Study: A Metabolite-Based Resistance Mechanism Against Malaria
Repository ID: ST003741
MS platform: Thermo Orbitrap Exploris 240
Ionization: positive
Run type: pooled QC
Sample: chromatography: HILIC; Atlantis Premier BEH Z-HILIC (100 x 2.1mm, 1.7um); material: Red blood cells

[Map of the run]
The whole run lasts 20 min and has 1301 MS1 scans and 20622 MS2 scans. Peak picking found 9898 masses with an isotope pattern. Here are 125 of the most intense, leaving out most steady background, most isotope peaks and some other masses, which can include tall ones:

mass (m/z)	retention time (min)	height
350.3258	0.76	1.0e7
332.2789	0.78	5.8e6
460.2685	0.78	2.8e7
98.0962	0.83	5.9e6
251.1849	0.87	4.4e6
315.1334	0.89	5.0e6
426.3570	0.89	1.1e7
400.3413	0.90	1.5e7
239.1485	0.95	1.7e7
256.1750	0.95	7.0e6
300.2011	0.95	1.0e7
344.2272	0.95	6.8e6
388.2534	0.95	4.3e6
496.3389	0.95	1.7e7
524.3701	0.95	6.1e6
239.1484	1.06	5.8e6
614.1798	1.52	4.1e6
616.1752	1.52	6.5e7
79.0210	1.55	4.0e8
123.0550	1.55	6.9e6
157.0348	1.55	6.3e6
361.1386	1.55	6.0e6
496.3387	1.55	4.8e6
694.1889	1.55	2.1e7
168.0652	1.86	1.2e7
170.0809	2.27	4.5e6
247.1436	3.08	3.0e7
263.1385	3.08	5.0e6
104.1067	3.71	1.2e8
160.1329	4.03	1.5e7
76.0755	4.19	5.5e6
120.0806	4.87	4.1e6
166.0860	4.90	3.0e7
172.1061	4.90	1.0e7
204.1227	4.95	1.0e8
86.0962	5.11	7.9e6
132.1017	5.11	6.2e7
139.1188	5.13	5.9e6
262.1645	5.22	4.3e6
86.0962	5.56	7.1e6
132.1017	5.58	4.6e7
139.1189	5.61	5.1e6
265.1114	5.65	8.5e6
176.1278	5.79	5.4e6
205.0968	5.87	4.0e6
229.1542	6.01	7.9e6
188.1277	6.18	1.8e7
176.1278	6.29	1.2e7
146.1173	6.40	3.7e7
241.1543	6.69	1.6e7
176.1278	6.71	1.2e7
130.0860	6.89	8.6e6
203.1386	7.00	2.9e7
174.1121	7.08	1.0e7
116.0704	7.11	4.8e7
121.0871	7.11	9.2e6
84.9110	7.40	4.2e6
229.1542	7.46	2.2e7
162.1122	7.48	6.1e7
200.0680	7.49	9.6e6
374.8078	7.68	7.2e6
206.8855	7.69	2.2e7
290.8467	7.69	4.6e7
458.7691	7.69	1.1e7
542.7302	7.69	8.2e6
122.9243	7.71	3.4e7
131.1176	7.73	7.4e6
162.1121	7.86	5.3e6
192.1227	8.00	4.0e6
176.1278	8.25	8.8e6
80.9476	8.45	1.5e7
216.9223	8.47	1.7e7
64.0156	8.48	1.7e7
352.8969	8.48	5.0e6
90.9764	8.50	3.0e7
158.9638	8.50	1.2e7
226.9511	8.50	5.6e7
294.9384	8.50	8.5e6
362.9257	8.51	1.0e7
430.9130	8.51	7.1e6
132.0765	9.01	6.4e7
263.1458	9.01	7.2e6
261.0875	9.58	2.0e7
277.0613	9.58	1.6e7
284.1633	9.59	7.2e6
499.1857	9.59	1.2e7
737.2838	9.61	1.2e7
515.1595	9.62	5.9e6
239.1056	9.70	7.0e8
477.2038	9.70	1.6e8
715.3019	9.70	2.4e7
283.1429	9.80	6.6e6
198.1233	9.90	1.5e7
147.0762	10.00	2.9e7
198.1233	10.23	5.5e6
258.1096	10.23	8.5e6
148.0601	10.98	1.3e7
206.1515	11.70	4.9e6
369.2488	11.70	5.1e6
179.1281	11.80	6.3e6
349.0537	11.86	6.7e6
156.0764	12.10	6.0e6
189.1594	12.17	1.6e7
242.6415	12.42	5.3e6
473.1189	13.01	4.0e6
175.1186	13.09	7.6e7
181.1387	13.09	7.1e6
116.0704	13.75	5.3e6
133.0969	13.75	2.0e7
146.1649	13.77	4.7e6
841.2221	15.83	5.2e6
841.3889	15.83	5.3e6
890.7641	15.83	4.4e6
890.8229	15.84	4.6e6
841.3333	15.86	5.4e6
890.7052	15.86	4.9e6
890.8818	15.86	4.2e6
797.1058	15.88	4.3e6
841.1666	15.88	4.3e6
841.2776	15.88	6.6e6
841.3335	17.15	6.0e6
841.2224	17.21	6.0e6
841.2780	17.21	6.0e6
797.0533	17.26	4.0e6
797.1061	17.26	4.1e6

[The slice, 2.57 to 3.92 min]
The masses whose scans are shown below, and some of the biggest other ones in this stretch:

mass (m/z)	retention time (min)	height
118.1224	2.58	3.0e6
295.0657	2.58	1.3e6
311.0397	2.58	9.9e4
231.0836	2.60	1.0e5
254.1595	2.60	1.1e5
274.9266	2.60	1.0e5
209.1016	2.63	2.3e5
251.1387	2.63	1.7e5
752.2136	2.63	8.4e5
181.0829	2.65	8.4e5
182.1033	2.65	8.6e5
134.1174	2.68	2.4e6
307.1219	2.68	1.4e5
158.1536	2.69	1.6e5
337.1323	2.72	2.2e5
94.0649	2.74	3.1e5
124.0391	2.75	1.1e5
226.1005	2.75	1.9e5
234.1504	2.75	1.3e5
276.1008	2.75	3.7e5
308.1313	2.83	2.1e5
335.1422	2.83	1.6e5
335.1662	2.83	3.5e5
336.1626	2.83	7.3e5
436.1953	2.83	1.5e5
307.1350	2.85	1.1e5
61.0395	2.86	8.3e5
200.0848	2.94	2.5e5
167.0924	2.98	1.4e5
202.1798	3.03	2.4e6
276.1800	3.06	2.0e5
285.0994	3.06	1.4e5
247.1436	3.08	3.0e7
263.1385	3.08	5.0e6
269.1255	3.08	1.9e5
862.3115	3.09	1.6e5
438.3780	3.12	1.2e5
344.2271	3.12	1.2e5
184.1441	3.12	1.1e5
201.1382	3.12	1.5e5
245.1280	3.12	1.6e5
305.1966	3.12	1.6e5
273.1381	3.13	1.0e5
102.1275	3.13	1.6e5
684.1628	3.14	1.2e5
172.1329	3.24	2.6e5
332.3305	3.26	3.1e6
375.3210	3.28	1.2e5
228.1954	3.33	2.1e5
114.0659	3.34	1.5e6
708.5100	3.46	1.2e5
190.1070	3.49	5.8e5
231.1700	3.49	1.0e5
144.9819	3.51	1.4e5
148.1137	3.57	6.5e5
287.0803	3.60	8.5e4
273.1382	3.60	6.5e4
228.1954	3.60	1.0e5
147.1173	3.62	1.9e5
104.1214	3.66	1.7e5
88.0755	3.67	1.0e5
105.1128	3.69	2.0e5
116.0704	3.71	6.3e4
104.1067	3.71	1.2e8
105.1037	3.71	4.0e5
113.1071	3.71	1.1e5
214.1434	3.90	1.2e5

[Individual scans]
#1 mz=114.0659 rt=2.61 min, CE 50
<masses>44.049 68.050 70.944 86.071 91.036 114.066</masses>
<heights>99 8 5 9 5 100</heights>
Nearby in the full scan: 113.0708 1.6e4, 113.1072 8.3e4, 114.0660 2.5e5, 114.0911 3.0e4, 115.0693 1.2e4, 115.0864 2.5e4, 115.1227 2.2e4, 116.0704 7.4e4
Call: Likely Creatinine, CN1CC(=O)NC1=N (C4H7N3O, [M+H]+). Estimated probability 0.85.
Possible structures for C4H7N3O [M+H]+ (probability):
- 0.85 Creatinine, CN1CC(=O)NC1=N
- 0.15 none of these
Peak formulas, by exact mass:
- 44.049 C2H6N+
- 86.071 C3H8N3+
- 114.066 C4H8N3O+ precursor

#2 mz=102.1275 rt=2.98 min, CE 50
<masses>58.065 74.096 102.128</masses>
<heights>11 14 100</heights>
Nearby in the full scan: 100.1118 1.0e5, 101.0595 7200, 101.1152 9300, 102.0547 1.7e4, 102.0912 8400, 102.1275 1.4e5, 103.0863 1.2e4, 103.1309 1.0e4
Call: Likely formula C6H15N ([M+H]+, ion C6H16N+). Estimated probability 0.91.
Possible structures for C6H15N [M+H]+ (probability):
- 0.45 Triethylamine, CCN(CC)CC
- 0.55 none of these
Peak formulas, by exact mass:
- 58.065 C3H8N+
- 74.096 C4H12N+
- 102.128 C6H16N+ precursor

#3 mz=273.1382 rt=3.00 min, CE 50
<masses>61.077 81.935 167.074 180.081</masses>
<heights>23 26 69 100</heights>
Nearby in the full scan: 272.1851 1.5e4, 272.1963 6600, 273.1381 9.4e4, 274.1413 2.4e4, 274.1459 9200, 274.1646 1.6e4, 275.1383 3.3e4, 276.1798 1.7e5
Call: Ion formula C19H17N2+; adduct and structure open. A better scan would help confirm this.

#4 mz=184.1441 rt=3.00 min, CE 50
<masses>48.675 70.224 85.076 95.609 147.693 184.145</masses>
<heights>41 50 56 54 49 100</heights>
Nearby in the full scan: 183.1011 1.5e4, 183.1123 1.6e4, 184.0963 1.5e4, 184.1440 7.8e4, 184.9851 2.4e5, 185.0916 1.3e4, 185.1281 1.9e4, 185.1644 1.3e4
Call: Ion formula probably C9H18N3O+. A better scan would help confirm this. Much of the strong signal is not assigned to this ion.

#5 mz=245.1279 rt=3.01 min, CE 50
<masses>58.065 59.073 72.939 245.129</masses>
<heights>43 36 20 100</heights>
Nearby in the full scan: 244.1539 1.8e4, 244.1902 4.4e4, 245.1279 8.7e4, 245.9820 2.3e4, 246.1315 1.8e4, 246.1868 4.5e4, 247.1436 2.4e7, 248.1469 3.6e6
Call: Ion formula C14H17N2O2+; adduct and structure open. Estimated probability 0.93.
Peak formulas, by exact mass:
- 58.065 C3H8N+
- 245.129 C14H17N2O2+ precursor

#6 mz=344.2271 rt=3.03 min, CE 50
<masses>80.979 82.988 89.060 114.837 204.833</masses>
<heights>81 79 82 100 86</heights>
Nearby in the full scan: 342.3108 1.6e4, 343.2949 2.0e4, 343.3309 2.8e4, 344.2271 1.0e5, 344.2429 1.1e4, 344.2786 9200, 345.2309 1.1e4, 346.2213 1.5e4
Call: Ion formula probably C14H34NO8+. Much of the strong signal is not assigned to this ion.

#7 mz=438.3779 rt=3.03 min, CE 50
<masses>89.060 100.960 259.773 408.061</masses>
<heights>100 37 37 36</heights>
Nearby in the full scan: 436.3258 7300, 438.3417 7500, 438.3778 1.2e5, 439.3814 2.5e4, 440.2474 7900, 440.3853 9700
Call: Ion formula probably C23H52NO6+. A better scan would help confirm this. Much of the strong signal is not assigned to this ion.

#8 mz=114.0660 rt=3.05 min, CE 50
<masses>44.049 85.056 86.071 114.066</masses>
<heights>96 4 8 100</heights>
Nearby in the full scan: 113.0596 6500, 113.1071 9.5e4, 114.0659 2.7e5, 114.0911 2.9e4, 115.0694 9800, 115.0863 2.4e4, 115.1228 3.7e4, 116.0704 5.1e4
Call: Likely formula C4H7N3O ([M+H]+, ion C4H8N3O+). Estimated probability 0.83.
Possible structures for C4H7N3O [M+H]+ (probability):
- 0.37 Creatinine, CN1CC(=O)NC1=N
- 0.63 none of these
Peak formulas, by exact mass:
- 44.049 C2H6N+
- 86.071 C3H8N3+
- 114.066 C4H8N3O+ precursor

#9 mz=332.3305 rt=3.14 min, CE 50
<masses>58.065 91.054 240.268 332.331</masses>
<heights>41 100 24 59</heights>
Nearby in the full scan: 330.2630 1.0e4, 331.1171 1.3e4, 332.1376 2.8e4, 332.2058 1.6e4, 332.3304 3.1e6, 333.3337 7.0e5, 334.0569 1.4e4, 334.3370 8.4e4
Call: [M]+ of C23H42N: Benzyl-dimethyl-tetradecylammonium, CCCCCCCCCCCCCC[N+](C)(C)Cc1ccccc1, or an isomer much like it. Estimated probability 0.97.
Peak formulas, by exact mass:
- 58.065 C3H8N+
- 91.054 C7H7+
- 240.268 C16H34N+
- 332.331 C23H42N+ precursor

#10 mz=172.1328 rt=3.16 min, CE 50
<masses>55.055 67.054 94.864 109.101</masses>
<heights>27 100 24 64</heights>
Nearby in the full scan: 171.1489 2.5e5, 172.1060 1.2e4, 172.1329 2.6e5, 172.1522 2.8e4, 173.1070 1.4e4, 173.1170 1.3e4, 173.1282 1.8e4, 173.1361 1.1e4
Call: Ion formula C9H18NO2+; adduct and structure open. Estimated probability 1.00.
Peak formulas, by exact mass:
- 55.055 C4H7+
- 67.054 C5H7+
- 109.101 C8H13+

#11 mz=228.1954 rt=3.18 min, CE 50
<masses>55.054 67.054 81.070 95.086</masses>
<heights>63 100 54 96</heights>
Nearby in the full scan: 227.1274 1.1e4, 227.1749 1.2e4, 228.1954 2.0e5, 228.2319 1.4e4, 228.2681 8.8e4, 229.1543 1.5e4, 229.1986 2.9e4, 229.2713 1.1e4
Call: Ion formula C13H26NO2+; adduct and structure open. Estimated probability 1.00.
Peak formulas, by exact mass:
- 55.054 C4H7+
- 67.054 C5H7+
- 81.070 C6H9+
- 95.086 C7H11+

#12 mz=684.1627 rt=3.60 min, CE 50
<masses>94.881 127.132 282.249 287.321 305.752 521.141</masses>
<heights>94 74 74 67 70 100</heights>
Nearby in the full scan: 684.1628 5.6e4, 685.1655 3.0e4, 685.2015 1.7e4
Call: Reads as siloxane background ion. A better scan would help confirm this. Estimated probability 0.93.

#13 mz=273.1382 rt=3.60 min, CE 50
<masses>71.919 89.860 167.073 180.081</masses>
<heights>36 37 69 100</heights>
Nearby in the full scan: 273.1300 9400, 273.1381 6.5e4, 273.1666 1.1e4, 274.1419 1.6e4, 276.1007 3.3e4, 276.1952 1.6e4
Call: Ion formula probably C19H17N2+. Estimated probability 0.51.
Possible structures for C19H16N2 [M+H]+ (probability):
- 0.16 N,N'-diphenylbenzenecarboximidamide, c1ccc(N=C(Nc2ccccc2)c2ccccc2)cc1
- 0.84 none of these
Peak formulas, by exact mass:
- 167.073 C12H9N+•
- 180.081 C13H10N+

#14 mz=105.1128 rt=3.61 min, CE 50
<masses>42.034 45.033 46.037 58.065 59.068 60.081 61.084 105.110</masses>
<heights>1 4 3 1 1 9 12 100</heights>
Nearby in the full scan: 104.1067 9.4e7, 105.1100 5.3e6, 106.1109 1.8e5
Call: Low-mass fragments fit 60.081 C3H10N+, 58.065 C3H8N+. No formula scored well. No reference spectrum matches.

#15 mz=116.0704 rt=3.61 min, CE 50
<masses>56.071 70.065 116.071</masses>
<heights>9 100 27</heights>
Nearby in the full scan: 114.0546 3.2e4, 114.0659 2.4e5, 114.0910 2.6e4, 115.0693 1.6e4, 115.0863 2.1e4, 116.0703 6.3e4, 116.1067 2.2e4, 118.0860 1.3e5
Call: Likely formula C5H9NO2 ([M+H]+, ion C5H10NO2+). A better scan would help confirm this. Estimated probability 0.79.
Possible structures for C5H9NO2 [M+H]+ (probability):
- 0.33 Proline, O=C(O)C1CCCN1
- 0.67 none of these
Peak formulas, by exact mass:
- 70.065 C4H8N+
- 116.071 C5H10NO2+ precursor

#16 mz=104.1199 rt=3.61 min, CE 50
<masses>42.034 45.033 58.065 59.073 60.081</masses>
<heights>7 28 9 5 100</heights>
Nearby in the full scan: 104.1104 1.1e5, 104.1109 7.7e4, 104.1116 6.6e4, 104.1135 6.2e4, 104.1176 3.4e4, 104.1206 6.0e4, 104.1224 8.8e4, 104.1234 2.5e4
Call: Low-mass fragments fit 60.081 C3H10N+, 58.065 C3H8N+. No formula scored well. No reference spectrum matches. The spectrum may be mixed.

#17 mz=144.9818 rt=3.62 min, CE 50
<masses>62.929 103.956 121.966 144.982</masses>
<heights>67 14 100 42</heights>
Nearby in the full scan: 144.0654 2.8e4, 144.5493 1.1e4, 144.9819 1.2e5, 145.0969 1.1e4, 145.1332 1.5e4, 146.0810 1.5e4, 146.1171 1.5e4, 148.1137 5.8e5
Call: Reads as inorganic or metal-containing ion. A better scan would help confirm this. Estimated probability 0.78.

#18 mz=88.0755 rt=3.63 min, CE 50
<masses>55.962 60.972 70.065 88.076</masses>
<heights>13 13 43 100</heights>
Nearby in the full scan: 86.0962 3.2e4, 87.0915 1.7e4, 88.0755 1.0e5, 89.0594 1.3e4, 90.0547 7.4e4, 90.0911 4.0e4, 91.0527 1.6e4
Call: Likely formula C4H9NO ([M+H]+, ion C4H10NO+). Estimated probability 0.89.
Possible structures for C4H9NO [M+H]+ (probability):
- 0.32 2-(1-Aziridinyl)ethanol, OCCN1CC1
- 0.05 1-aminocyclobutan-1-ol, NC1(O)CCC1
- 0.63 none of these
Peak formulas, by exact mass:
- 70.065 C4H8N+
- 88.076 C4H10NO+ precursor

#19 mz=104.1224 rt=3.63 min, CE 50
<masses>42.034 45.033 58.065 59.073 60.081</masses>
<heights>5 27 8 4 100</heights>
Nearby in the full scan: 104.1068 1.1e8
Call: No formula scored well. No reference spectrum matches. The spectrum may be mixed.

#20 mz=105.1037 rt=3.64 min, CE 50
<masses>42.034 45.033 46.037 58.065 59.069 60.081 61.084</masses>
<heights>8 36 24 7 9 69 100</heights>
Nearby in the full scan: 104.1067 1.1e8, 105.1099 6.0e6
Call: Low-mass fragments fit 60.081 C3H10N+, 58.065 C3H8N+, 45.033 C2H5O+. No formula scored well. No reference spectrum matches. The spectrum may be mixed.

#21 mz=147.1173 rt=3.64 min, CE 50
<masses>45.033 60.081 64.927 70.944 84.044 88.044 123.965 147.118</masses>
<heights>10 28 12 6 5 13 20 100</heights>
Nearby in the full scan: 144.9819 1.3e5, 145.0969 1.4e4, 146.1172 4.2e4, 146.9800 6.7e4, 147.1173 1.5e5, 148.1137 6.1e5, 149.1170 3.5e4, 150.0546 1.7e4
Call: Losses from the precursor: C3H9N to 88.044. No formula scored well. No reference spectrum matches.

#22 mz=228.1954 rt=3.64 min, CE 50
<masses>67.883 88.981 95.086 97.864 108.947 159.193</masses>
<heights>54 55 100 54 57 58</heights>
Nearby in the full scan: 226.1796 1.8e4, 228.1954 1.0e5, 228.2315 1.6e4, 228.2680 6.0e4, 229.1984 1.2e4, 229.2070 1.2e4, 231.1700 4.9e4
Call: Ion formula C13H26NO2+; adduct and structure open.

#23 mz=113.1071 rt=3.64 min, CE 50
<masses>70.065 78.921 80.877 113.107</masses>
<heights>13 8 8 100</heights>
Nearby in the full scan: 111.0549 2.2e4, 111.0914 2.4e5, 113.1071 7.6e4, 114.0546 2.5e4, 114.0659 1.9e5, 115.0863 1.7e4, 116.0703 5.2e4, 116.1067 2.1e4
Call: Likely formula C6H12N2 ([M+H]+, ion C6H13N2+).

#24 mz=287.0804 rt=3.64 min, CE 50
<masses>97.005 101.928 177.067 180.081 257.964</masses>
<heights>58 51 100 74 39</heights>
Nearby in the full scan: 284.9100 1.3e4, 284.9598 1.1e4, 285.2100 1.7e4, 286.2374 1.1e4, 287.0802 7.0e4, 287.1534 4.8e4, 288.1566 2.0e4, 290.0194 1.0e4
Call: Ion formula probably C9H21O6P2+. A better scan would help confirm this. Much of the strong signal is not assigned to this ion.

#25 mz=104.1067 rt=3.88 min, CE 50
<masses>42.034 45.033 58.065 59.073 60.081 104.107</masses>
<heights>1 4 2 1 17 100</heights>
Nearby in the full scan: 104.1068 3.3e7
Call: Best structure, with high confidence: Choline, C[N+](C)(C)CCO (C5H14NO, [M]+). Estimated probability 0.95.
Possible structures for C5H14NO [M]+ (probability):
- 0.95 Choline, C[N+](C)(C)CCO
- 0.05 none of these
Peak formulas, by exact mass:
- 42.034 C2H4N+
- 45.033 C2H5O+
- 58.065 C3H8N+ dimethyliminium
- 60.081 C3H10N+ protonated trimethylamine
- 104.107 C5H14NO+ precursor

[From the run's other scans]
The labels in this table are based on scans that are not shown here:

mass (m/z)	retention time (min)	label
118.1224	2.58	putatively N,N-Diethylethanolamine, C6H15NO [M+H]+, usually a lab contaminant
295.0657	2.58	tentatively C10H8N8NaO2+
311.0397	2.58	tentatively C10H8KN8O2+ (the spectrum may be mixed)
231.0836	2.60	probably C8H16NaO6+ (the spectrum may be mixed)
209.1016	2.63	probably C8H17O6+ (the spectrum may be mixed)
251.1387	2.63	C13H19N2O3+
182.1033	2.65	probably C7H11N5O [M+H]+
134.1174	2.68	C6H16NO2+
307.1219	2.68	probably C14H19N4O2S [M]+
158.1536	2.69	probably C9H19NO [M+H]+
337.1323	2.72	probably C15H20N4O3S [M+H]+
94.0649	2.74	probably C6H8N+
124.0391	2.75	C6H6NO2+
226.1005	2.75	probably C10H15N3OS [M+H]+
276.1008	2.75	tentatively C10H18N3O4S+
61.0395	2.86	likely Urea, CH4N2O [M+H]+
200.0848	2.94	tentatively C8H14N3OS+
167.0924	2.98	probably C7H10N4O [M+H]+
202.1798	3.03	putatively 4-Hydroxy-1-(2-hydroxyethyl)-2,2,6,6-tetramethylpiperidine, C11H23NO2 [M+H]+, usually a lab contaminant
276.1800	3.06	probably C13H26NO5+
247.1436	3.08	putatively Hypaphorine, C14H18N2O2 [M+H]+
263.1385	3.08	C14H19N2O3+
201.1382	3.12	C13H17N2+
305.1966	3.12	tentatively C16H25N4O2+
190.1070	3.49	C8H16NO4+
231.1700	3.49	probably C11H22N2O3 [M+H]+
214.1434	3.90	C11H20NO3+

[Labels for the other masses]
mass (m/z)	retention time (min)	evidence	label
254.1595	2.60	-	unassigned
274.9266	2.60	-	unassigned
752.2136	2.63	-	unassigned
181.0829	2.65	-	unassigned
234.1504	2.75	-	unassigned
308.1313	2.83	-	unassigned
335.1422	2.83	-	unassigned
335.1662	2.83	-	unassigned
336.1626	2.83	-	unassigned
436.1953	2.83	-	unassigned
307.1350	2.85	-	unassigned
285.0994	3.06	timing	probably [M+K]+ of the molecule that gives 247.1436 (putatively Hypaphorine)
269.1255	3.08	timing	probably [M+Na]+ of the molecule that gives 247.1436 (putatively Hypaphorine)
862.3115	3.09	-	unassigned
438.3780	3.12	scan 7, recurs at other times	tentatively C23H52NO6+ (the spectrum may be mixed) (perhaps background, or a peak's tail)
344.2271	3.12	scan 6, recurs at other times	tentatively C14H34NO8+ (the spectrum may be mixed) (perhaps background, or a peak's tail)
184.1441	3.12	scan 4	tentatively C9H18N3O+ (the spectrum may be mixed)
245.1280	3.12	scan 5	C14H17N2O2+
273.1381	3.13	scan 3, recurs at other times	probably C19H17N2+ (perhaps background, or a peak's tail)
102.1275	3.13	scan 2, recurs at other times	probably C6H15N [M+H]+ (perhaps background, or a peak's tail)
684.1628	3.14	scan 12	probably a siloxane background ion
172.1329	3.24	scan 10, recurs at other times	C9H18NO2+ (perhaps background, or a peak's tail)
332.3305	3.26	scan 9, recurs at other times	Benzyl-dimethyl-tetradecylammonium or an isomer, C23H42N [M]+, usually a lab contaminant (perhaps background, or a peak's tail)
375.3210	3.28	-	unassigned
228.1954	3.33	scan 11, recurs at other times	C13H26NO2+ (perhaps background, or a peak's tail)
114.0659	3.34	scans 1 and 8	likely Creatinine, C4H7N3O [M+H]+
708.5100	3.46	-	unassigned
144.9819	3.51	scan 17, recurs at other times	probably an inorganic or metal-containing ion (perhaps background, or a peak's tail)
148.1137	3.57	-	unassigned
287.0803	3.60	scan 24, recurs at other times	tentatively C9H21O6P2+ (the spectrum may be mixed) (perhaps background, or a peak's tail)
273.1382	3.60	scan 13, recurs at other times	tentatively C19H17N2+ (perhaps background, or a peak's tail)
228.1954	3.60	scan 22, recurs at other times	probably C13H26NO2+ (perhaps background, or a peak's tail)
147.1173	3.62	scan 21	unassigned
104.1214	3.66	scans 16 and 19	unassigned
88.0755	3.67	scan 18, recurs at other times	probably C4H9NO [M+H]+ (perhaps background, or a peak's tail)
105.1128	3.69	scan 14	unassigned
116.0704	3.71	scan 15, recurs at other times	probably C5H9NO2 [M+H]+ (perhaps background, or a peak's tail)
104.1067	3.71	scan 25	Choline, C5H14NO [M]+
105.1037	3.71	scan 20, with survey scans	probably an isotope peak of 104.1067
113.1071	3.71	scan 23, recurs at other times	probably C6H12N2 [M+H]+ (perhaps background, or a peak's tail)

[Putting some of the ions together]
- At 3.08 min, 3 masses probably come from one molecule, putatively Hypaphorine (C14H18N2O2): 247.1436 [M+H]+, 269.1255 [M+Na]+ and 285.0994 [M+K]+.